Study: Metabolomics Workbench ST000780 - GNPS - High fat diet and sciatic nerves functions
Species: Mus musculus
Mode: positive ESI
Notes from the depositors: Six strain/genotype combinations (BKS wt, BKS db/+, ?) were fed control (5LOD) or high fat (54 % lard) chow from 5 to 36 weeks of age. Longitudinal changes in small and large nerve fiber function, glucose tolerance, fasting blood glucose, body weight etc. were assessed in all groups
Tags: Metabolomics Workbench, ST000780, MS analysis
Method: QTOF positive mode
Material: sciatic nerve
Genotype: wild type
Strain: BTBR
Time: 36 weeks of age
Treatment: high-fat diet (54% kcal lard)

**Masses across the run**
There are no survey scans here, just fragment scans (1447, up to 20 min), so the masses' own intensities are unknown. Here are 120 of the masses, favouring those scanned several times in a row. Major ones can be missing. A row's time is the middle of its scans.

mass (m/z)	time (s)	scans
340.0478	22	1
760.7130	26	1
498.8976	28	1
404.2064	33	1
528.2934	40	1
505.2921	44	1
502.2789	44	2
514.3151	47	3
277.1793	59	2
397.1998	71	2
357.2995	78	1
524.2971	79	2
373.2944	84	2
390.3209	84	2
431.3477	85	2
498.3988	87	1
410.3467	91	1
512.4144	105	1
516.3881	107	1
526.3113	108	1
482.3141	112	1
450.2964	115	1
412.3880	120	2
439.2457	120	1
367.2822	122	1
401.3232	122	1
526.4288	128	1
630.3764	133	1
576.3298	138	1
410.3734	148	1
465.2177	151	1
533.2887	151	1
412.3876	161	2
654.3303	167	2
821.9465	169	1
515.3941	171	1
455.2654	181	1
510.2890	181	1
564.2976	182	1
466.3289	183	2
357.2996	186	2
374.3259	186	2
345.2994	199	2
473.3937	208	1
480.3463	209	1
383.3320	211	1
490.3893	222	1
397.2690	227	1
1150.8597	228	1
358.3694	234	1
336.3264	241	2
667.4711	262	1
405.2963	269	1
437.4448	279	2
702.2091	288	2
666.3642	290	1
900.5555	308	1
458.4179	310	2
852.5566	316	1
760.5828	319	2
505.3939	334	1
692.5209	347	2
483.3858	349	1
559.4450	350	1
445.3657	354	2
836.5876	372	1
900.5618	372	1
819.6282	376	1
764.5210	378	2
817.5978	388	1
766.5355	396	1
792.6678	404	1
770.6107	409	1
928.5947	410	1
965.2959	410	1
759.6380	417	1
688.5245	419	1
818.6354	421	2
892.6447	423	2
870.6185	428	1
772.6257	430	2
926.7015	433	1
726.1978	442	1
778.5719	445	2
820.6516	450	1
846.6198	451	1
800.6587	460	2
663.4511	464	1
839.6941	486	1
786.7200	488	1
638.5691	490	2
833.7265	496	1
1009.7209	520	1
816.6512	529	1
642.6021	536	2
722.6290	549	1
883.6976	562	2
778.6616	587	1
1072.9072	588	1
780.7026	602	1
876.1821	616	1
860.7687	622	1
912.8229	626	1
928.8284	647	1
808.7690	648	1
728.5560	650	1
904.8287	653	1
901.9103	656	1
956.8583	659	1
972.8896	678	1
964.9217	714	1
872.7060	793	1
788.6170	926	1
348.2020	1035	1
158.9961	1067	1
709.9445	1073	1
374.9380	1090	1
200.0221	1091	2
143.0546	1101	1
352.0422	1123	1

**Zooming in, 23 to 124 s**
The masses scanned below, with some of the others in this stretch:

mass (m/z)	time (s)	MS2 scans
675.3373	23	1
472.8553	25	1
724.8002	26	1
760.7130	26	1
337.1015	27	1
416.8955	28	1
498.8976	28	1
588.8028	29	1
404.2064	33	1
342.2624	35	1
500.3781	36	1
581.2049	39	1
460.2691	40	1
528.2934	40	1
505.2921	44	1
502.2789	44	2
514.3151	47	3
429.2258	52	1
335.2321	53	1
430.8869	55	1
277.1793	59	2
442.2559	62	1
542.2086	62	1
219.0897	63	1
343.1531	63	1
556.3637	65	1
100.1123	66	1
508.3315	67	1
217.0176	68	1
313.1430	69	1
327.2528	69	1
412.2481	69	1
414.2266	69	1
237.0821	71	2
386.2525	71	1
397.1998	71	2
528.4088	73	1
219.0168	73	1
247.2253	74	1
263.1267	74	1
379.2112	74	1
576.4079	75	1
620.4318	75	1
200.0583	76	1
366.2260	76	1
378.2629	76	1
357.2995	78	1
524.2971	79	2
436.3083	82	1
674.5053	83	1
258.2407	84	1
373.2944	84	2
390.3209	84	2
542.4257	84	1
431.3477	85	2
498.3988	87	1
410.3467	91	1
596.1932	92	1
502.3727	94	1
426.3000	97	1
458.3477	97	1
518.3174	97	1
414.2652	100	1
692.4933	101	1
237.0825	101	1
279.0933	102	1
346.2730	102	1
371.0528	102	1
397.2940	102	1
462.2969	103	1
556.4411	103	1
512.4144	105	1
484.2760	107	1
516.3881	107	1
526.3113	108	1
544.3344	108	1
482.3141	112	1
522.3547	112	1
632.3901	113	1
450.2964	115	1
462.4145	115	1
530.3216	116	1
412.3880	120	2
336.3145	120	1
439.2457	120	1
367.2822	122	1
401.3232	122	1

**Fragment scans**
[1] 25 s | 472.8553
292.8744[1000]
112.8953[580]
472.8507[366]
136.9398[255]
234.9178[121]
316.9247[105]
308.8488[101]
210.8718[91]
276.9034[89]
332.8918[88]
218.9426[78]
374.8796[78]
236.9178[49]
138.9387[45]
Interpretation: Reads as inorganic or metal-containing ion.

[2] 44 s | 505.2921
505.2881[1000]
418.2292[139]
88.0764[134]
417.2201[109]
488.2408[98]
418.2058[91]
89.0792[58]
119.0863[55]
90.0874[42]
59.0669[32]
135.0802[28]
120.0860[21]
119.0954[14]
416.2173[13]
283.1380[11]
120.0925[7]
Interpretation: Low-mass fragments fit 119.0863 C9H11+, 88.0764 C4H10NO+.

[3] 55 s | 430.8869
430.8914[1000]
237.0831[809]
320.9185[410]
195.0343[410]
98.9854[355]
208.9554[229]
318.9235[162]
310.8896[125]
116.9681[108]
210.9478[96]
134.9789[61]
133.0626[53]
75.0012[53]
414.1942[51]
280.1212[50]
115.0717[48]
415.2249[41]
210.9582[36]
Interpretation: Reads as inorganic or metal-containing ion.

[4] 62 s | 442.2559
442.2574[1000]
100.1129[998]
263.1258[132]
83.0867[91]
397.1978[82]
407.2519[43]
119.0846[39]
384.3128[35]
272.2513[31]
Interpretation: Low-mass fragments fit 100.1129 C6H14N+, 83.0867 C6H11+.

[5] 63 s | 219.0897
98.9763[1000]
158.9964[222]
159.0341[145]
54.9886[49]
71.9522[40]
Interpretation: Reads as metal adduct ion.

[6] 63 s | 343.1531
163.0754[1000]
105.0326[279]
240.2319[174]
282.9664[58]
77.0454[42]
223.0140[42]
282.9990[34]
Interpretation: Tentatively Di(propylene glycol) dibenzoate, CC(COCC(C)OC(=O)c1ccccc1)OC(=O)c1ccccc1 (C20H22O5, [M+H]+). A better scan would help confirm this.
Peaks:
  105.0326 C7H5O+
  163.0754 C10H11O2+
Possible structures for C20H22O5 [M+H]+ (probability):
  Di(propylene glycol) dibenzoate, CC(COCC(C)OC(=O)c1ccccc1)OC(=O)c1ccccc1 0.62
  3-(3-benzoyloxypropoxy)propyl benzoate, O=C(OCCCOCCCOC(=O)c1ccccc1)c1ccccc1 0.08
  2-(2-benzoyloxypropoxy)propyl benzoate, CC(COC(=O)c1ccccc1)OCC(C)OC(=O)c1ccccc1 0.06
  none of these 0.24

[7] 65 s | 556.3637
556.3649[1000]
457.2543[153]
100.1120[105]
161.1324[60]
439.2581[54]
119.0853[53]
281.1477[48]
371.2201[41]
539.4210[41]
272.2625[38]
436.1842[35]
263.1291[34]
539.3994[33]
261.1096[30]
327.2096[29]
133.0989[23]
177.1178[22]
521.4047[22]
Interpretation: Low-mass fragments fit 161.1324 C12H17+, 119.0853 C9H11+, 100.1120 C6H14N+.

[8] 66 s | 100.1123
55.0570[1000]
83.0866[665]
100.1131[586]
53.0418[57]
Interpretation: Ion formula C6H14N+; adduct and structure open.

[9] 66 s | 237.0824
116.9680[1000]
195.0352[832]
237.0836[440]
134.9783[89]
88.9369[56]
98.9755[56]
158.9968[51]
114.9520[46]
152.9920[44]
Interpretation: Reads as inorganic or metal-containing ion.

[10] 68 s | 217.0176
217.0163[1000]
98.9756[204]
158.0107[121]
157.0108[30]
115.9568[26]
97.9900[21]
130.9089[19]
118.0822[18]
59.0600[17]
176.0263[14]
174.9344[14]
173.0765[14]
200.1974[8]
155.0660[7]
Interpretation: Likely iron adduct ion: FeC10H11NO+.

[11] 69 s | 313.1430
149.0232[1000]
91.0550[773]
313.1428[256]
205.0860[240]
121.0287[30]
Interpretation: [M+H]+ of C19H20O4; probably Benzyl butyl phthalate, CCCCOC(=O)c1ccccc1C(=O)OCc1ccccc1 or a near isomer. Class: Benzene and substituted derivatives.
Peaks:
  91.0550 C7H7+
  149.0232 C8H5O3+
  205.0860 C12H13O3+
  313.1428 precursor
Possible structures for C19H20O4 [M+H]+ (probability):
  Benzyl butyl phthalate, CCCCOC(=O)c1ccccc1C(=O)OCc1ccccc1 0.45
  none of these 0.55

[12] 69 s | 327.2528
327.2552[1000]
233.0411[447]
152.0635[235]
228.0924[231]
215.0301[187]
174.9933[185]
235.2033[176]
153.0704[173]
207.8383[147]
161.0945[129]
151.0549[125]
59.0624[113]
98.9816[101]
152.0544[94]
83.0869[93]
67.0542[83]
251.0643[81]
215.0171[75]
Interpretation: Tentative composition C19H35O4+. This spectrum alone may not be enough to confirm it.

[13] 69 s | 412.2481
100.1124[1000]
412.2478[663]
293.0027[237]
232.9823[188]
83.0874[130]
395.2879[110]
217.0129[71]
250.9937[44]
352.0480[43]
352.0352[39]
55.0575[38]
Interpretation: Low-mass fragments fit 100.1124 C6H14N+. Formula candidates: C25H34NO4+ 0.08.

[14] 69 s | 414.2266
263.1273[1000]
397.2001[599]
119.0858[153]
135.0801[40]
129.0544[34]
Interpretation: Ion C24H32NO5+, likely [M+NH4]+ of C24H28O5; structure open.
Peaks:
  119.0858 C9H11+
  263.1273 C15H19O4+
  397.2001 C24H29O5+ (NH3 lost)

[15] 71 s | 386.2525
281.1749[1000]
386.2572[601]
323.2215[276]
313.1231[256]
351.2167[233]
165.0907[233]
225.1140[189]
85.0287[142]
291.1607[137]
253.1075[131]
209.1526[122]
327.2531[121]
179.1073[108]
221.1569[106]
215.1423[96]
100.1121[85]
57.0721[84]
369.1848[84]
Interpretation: Tentative composition C20H36NO6+.
Peaks:
  85.0287 C4H5O2+
  100.1121 C6H14N+
  165.0907 C10H13O2+
  179.1073 C11H15O2+
  209.1526 C13H21O2+
  225.1140 C12H17O4+
  281.1749 C16H25O4+
  291.1607 C17H23O4+
  323.2215 C19H31O4+ (CH5NO2 lost)
  327.2531 C19H35O4+ (CHNO2 lost)
  351.2167 C20H31O5+ (H2O + NH3 lost)
  386.2572 precursor

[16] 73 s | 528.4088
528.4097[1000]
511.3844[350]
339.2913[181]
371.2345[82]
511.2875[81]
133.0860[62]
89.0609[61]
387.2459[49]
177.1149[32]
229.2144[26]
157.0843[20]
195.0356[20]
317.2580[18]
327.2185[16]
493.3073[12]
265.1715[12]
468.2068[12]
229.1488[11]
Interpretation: [M+NH4]+ of C26H54O9; probably CCCCCCCCCCOCCOCCOCCOCCOCCOCCOCCOCCO or a near isomer.
Peaks:
  89.0609 C4H9O2+
  133.0860 C6H13O3+
  511.3844 C26H55O9+ (NH3 lost)
  528.4097 precursor

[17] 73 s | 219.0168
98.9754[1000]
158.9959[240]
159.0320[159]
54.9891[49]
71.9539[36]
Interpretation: Reads as metal adduct ion.

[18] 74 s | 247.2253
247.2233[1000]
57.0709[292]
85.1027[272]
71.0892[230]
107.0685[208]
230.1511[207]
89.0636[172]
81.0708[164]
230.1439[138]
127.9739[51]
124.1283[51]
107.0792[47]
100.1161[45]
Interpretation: Not annotated.

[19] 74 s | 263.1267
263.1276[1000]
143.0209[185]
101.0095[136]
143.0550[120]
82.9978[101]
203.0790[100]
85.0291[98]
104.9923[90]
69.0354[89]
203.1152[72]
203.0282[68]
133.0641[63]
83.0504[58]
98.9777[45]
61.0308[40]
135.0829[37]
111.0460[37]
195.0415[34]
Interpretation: Tentative composition C15H19O4+. A better scan would help confirm this.

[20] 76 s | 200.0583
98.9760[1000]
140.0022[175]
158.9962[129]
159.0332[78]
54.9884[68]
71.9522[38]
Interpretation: Likely calcium adduct ion: CaC7H14NO3+.

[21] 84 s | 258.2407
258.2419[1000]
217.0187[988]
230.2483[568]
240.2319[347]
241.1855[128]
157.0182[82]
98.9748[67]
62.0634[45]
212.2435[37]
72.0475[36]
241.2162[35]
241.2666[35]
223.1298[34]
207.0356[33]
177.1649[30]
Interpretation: Ion C15H32NO2+, likely [M+H]+ of C15H31NO2; structure open.

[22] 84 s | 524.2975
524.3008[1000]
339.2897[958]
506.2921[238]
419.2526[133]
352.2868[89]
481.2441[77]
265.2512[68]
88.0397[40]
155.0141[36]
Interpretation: Tentative: LPS 18:1 (C24H46NO9P, [M+H]+). (lysophosphatidylserine).
Peaks:
  88.0397 C3H6NO2+
  339.2897 C21H39O3+
  352.2868 C21H38NO3+
  506.2921 C24H45NO8P+ (H2O lost)
  524.3008 precursor

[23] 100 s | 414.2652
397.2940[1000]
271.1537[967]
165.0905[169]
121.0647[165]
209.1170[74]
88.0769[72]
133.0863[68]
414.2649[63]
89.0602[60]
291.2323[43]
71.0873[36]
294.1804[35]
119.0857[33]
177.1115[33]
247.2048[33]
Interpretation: Low-mass fragments fit 89.0602 C4H9O2+, 88.0769 C4H10NO+.

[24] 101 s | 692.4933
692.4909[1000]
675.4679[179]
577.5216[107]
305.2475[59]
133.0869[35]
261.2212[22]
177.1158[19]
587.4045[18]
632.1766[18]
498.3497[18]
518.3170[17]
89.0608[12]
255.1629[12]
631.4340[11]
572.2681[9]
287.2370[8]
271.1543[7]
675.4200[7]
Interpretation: Neutral losses: NH3 to 675.4679. Low-mass fragments fit 133.0869 C6H13O3+, 89.0608 C4H9O2+. Possible markers: 133.0869 (polyethylene glycol unit).

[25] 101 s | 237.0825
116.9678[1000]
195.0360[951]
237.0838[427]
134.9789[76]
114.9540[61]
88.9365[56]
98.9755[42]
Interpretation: Reads as inorganic or metal-containing ion.

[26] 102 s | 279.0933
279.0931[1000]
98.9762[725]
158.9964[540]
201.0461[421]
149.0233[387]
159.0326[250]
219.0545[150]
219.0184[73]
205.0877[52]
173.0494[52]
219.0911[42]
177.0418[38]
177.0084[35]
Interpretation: Ion formula C18H16OP+; adduct and structure open. Much of the strong signal is not assigned to this ion.

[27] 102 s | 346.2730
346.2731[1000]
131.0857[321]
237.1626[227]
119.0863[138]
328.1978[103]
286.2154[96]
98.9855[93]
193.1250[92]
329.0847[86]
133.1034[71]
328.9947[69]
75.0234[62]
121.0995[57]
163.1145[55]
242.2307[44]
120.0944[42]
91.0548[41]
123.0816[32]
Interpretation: Tentative composition C22H36NO2+.

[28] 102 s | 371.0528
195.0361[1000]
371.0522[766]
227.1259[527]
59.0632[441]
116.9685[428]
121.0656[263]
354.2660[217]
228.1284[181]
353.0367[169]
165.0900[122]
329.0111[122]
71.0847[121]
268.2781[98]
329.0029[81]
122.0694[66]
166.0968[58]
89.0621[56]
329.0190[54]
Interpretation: Reads as metal adduct ion. A better scan would help confirm this.

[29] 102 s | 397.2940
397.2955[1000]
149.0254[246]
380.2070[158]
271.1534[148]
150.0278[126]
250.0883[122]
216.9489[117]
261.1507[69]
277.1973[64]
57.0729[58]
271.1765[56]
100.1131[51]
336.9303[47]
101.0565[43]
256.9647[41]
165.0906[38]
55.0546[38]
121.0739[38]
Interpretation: Ion formula C23H41O5+; adduct and structure open. A better scan would help confirm this.

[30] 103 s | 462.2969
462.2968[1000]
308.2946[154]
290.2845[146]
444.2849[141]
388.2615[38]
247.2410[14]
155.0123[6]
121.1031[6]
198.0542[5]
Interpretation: A weak lead: LPE O-18:3, C23H44NO6P, [M+H]+. Another ion of the same compound would help confirm this.
Peaks:
  247.2410 C18H31+
  290.2845 C20H36N+
  308.2946 C20H38NO+
  388.2615 C20H39NO4P+ (C3H6O2 lost)
  462.2968 precursor

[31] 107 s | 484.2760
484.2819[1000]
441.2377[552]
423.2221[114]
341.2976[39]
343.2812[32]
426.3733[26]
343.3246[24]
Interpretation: Comes out with scan 30, and together they fit one molecule, C23H44NO6P, as [M+H]+ there and [M+Na]+ here. Probably LPE O-18:3, C23H44NO6P, as [M+Na]+.
Peaks:
  441.2377 C21H39NaO6P+ (C2H5N lost)
  484.2819 precursor

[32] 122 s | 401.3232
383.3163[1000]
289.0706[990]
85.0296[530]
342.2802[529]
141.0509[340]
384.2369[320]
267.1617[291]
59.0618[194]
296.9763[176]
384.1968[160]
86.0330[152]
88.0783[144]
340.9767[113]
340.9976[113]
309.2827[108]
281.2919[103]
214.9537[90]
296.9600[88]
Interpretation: Neutral losses: H2O to 383.3163. Low-mass fragments fit 85.0296 C4H5O2+.

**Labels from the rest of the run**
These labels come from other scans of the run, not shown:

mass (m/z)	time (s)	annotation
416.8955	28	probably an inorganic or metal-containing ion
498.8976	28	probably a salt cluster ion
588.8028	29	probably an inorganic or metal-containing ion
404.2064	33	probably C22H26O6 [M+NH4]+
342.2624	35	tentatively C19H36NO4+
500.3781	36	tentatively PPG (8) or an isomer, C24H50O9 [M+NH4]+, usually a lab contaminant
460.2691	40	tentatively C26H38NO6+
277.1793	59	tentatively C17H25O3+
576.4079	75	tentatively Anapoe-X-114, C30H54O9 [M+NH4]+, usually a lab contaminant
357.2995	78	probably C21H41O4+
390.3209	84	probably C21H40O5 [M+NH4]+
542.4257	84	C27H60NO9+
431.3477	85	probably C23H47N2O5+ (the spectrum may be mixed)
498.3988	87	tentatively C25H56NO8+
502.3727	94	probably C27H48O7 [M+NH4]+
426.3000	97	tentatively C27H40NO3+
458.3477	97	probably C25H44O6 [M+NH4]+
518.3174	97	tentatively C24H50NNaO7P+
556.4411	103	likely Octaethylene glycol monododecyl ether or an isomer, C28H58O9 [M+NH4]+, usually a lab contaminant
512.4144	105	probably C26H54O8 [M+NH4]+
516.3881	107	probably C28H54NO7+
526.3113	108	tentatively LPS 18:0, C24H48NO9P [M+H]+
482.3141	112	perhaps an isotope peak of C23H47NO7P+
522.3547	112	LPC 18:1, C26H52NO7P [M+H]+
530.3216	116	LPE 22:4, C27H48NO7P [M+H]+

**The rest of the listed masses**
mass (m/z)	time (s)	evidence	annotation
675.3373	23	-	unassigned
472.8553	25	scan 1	probably an inorganic or metal-containing ion
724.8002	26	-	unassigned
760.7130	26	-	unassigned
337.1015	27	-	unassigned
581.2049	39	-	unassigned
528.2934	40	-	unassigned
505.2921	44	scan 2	unassigned
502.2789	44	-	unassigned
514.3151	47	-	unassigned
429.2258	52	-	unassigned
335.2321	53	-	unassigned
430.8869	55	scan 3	probably an inorganic or metal-containing ion
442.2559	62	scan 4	unassigned
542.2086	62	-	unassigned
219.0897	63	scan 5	probably a metal adduct ion
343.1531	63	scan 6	tentatively Di(propylene glycol) dibenzoate, C20H22O5 [M+H]+, usually a lab contaminant
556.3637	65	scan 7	unassigned
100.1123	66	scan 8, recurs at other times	probably C6H14N+ (perhaps background, or a peak's tail)
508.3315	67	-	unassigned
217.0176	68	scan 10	probably an iron adduct ion
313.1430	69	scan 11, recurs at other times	likely Benzyl butyl phthalate or an isomer, C19H20O4 [M+H]+, usually a lab contaminant (perhaps background, or a peak's tail)
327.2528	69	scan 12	tentatively C19H35O4+
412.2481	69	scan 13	unassigned
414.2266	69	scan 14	probably C24H28O5 [M+NH4]+
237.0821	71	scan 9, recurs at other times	probably an inorganic or metal-containing ion (perhaps background, or a peak's tail)
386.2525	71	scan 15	tentatively C20H36NO6+
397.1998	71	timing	probably [M+H]+ of the molecule that gives 414.2266 (C24H28O5)
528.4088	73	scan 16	likely CCCCCCCCCCOCCOCCOCCOCCOCCOCCOCCOCCO or an isomer, C26H54O9 [M+NH4]+, usually a lab contaminant
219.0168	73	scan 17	probably a metal adduct ion
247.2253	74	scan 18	unassigned
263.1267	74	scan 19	tentatively C15H19O4+
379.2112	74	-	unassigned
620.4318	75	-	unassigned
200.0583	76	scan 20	probably a calcium adduct ion
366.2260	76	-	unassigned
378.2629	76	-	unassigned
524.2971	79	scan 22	tentatively LPS 18:1 or an isomer, C24H46NO9P [M+H]+
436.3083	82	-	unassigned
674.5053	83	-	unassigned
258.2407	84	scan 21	probably C15H31NO2 [M+H]+
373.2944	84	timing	probably [M+H]+ of the molecule that gives 390.3209 (C21H40O5)
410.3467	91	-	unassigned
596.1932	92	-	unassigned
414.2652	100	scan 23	unassigned
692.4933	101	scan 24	unassigned
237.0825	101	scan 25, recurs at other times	probably an inorganic or metal-containing ion (perhaps background, or a peak's tail)
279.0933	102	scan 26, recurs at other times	probably C18H16OP+ (the spectrum may be mixed) (perhaps background, or a peak's tail)
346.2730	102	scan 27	tentatively C22H36NO2+
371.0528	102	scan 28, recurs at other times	probably a metal adduct ion (perhaps background, or a peak's tail)
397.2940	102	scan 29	probably C23H41O5+
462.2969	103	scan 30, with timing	probably [M+H]+ of the molecule that gives 484.2760 (likely LPE O-18:3)
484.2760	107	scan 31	likely LPE O-18:3, C23H44NO6P [M+Na]+
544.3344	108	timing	probably [M+Na]+ of the molecule that gives 522.3547 (LPC 18:1)
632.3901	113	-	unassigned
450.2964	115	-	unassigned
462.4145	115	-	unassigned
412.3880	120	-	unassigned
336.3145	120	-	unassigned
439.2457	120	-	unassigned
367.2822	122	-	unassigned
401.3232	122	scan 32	unassigned

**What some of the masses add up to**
- At 69 s, 2 masses probably come from one molecule, C24H28O5: 414.2266 [M+NH4]+ and 397.1998 [M+H]+.
- At 84 s, 2 masses probably come from one molecule, C21H40O5: 390.3209 [M+NH4]+ and 373.2944 [M+H]+.
- At 107 s, 2 masses probably come from one molecule, likely LPE O-18:3 (C23H44NO6P): 484.2760 [M+Na]+ and 462.2969 [M+H]+.
- At 112 s, 2 masses probably come from one molecule, LPC 18:1 (C26H52NO7P): 522.3547 [M+H]+ and 544.3344 [M+Na]+.